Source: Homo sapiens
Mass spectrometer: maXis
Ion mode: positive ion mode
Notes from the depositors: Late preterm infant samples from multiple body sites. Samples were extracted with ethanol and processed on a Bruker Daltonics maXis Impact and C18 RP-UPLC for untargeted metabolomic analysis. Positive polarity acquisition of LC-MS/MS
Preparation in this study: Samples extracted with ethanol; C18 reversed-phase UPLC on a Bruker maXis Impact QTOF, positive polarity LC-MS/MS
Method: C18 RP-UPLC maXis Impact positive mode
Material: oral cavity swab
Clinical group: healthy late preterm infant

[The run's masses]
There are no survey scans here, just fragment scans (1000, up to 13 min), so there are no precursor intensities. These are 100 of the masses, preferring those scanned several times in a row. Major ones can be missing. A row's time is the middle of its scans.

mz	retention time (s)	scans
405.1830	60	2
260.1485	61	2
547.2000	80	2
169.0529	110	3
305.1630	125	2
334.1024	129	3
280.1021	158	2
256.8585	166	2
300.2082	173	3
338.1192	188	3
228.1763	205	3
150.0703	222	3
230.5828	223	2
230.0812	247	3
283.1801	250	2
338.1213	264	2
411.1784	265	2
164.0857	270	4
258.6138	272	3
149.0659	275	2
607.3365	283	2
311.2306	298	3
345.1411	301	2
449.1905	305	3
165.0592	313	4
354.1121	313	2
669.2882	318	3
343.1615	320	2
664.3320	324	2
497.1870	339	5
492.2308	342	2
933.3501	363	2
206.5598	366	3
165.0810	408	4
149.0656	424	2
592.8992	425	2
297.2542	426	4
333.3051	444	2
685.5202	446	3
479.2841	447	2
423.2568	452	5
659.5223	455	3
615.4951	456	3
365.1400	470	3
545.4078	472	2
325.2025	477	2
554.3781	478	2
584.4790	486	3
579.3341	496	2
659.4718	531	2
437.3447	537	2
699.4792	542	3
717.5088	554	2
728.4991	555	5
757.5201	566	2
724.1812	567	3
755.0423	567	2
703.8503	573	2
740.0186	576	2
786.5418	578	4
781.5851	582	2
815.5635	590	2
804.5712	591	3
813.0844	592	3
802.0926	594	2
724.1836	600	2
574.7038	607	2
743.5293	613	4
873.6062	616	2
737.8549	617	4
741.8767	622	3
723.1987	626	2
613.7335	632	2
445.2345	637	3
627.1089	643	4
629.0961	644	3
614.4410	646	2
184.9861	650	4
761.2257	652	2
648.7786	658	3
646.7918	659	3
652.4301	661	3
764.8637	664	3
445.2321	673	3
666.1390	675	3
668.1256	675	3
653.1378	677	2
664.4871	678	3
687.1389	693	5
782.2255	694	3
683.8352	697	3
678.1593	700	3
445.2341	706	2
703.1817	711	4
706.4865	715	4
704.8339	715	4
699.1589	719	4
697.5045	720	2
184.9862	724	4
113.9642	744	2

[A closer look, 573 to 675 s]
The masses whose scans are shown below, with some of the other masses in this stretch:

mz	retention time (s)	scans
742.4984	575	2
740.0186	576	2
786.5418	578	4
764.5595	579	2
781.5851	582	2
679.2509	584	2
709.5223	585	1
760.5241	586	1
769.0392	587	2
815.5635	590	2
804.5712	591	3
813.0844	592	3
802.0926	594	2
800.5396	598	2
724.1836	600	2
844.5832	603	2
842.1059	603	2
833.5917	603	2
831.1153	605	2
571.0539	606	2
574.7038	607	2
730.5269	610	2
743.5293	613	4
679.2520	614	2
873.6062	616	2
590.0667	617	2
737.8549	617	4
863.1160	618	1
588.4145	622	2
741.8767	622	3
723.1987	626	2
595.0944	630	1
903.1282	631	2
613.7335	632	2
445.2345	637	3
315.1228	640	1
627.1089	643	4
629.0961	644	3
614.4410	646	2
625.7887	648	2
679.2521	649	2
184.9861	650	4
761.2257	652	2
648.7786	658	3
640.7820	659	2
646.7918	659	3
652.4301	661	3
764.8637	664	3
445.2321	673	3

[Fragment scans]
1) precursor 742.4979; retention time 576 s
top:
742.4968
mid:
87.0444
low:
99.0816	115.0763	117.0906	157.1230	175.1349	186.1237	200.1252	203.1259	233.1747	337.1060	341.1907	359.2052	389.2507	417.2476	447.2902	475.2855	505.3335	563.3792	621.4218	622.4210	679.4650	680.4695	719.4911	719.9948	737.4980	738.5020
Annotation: Low-mass fragments fit 87.0444 C4H7O2+. Ranked ion formulas (unconfirmed): C40H73NO9P+, score 0.11.

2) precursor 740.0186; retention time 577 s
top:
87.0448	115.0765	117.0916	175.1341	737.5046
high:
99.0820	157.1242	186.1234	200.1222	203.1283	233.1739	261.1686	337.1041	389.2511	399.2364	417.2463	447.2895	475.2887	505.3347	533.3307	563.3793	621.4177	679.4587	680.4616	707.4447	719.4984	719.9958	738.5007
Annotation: Low-mass fragments fit 157.1242 C9H17O2+, 87.0448 C4H7O2+.

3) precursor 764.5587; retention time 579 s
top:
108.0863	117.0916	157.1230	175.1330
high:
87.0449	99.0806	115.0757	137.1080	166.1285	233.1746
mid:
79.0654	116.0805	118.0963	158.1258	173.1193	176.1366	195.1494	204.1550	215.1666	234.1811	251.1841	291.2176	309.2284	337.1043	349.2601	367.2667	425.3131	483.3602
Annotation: Best ion formula, uncertain: C44H79NO7P+. This scan alone may not settle the call.
Peaks:
483.3602 C28H52O4P+
233.1746 C12H25O4+
175.1330 C9H19O3+
173.1193 C9H17O3+
157.1230 C9H17O2+
117.0916 C6H13O2+
115.0757 C6H11O2+
99.0806 C6H11O+
87.0449 C4H7O2+

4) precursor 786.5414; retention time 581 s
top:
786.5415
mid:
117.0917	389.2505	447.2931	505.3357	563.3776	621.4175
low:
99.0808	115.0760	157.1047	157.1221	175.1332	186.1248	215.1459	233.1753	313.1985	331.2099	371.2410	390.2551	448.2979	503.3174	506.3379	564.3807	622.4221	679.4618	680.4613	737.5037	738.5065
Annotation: Best ion formula, uncertain: C44H78NNaO7P+. This ion alone may not settle the call.

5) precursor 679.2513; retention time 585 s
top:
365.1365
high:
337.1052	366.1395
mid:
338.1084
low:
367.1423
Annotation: Ranked ion formulas (unconfirmed): C40H39O10+, score 0.14.

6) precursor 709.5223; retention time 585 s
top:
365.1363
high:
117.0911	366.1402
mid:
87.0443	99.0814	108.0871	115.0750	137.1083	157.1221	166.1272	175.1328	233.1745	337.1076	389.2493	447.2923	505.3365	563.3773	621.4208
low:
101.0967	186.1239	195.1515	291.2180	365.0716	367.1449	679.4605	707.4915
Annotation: Low-mass fragments fit 137.1083 C8H13N2+, 87.0443 C4H7O2+.

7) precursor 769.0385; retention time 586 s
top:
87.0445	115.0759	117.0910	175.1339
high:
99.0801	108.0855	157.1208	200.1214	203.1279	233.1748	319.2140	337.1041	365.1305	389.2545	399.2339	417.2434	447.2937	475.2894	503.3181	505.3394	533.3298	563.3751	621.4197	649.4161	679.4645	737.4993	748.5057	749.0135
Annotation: Low-mass fragments fit 87.0445 C4H7O2+.

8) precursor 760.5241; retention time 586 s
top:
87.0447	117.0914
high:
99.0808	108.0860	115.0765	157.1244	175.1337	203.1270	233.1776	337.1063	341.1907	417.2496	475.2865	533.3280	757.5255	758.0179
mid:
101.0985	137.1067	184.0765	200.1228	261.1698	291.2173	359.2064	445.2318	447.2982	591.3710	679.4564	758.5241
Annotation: Low-mass fragments fit 157.1244 C9H17O2+, 87.0447 C4H7O2+.

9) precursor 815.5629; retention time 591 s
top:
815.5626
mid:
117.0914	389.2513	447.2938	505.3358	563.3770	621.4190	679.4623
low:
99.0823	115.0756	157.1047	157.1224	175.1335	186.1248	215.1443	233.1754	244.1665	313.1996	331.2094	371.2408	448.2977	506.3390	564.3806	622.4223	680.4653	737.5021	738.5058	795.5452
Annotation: Best ion formula, uncertain: C46H81NaO8P+. This ion alone may not settle the call.
Peaks:
815.5626 C46H81NaO8P+ (precursor)
233.1754 C12H25O4+
215.1443 C15H19O+
175.1335 C9H19O3+
157.1224 C9H17O2+
117.0914 C6H13O2+
115.0756 C6H11O2+
99.0823 C6H11O+

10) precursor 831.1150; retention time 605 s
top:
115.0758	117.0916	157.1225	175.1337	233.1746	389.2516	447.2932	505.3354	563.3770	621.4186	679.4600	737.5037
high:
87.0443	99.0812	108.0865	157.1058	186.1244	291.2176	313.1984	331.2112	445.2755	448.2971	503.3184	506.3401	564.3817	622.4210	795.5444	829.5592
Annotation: Low-mass fragments fit 87.0443 C4H7O2+.

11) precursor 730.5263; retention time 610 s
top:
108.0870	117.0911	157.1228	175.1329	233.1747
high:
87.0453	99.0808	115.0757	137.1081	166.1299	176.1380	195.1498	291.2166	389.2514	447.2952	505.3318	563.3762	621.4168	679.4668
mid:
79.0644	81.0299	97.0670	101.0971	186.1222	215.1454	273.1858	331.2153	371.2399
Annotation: Low-mass fragments fit 137.1081 C8H13N2+, 87.0453 C4H7O2+.

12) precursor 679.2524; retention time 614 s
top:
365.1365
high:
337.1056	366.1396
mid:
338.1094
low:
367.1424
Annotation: Ranked ion formulas (unconfirmed): C40H39O10+, score 0.14.

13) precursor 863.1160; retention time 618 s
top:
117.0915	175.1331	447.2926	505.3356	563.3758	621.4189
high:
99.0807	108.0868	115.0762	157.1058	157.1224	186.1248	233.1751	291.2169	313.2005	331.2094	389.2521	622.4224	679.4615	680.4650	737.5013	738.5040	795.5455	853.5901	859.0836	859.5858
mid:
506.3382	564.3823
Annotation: Not annotated.

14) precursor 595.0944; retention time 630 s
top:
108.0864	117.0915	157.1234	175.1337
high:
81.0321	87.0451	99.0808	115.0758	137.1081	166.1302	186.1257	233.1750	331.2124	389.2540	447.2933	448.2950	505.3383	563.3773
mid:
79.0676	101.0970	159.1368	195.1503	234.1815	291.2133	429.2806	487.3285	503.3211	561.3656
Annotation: Low-mass fragments fit 137.1081 C8H13N2+, 87.0451 C4H7O2+.

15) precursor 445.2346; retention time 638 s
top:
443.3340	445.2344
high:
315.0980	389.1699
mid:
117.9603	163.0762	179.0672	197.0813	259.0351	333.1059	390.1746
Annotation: Best ion formula, uncertain: C20H39NaO7P+.

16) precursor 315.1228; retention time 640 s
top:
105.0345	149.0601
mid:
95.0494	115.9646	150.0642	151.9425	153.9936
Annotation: Likely Diethylene glycol dibenzoate, O=C(OCCOCCOC(=O)c1ccccc1)c1ccccc1 or a close isomer (C18H18O5, [M+H]+).
Structure candidates for C18H18O5 [M+H]+, most likely first:
Diethylene glycol dibenzoate, O=C(OCCOCCOC(=O)c1ccccc1)c1ccccc1 (0.41)
not listed (0.59)
Peaks:
149.0601 C9H9O2+ (C9H10O3 lost)
105.0345 C7H5O+
95.0494 C6H7O+

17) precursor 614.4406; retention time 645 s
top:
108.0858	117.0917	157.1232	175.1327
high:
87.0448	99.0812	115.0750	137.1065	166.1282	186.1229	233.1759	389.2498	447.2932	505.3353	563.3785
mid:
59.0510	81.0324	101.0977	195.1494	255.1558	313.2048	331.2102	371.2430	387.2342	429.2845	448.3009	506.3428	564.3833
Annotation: Low-mass fragments fit 87.0448 C4H7O2+, 59.0510 C3H7O+.

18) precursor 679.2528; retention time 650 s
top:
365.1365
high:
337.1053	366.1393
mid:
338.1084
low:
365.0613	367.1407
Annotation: Ranked ion formulas (unconfirmed): C40H39O10+, score 0.12.

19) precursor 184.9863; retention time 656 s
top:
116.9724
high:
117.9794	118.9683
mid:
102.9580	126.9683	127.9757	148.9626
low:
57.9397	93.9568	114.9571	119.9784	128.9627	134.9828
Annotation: Likely inorganic or metal-containing ion.

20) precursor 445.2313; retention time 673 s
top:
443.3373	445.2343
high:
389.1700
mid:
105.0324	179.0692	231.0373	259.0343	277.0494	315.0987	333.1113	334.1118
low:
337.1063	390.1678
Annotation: Best ion formula, uncertain: C20H39NaO7P+.

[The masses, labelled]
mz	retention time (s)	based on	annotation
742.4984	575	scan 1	unknown
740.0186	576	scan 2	unknown
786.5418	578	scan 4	tentatively C44H78NNaO7P+
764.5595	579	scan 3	tentatively C44H79NO7P+
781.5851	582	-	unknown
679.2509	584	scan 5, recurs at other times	unknown (perhaps background, or a peak's tail)
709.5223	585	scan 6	unknown
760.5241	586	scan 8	unknown
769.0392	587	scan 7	unknown
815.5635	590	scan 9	tentatively C46H81NaO8P+
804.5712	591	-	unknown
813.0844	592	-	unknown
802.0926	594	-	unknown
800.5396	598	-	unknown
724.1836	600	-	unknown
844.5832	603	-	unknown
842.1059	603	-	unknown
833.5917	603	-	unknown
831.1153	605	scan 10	unknown
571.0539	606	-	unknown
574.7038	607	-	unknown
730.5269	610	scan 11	unknown
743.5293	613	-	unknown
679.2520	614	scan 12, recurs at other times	unknown (perhaps background, or a peak's tail)
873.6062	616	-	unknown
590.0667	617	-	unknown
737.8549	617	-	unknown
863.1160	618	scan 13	unknown
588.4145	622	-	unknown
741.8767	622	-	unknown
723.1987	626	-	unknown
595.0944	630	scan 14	unknown
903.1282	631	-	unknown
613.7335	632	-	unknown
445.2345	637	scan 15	tentatively C20H39NaO7P+
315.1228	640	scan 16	likely Diethylene glycol dibenzoate or an isomer, C18H18O5 [M+H]+, usually a lab contaminant
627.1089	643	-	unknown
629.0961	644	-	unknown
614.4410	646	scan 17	unknown
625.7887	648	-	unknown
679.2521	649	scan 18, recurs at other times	unknown (perhaps background, or a peak's tail)
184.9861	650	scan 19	probably an inorganic or metal-containing ion
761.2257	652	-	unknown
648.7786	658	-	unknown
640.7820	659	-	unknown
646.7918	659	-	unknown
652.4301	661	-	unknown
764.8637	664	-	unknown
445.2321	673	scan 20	tentatively C20H39NaO7P+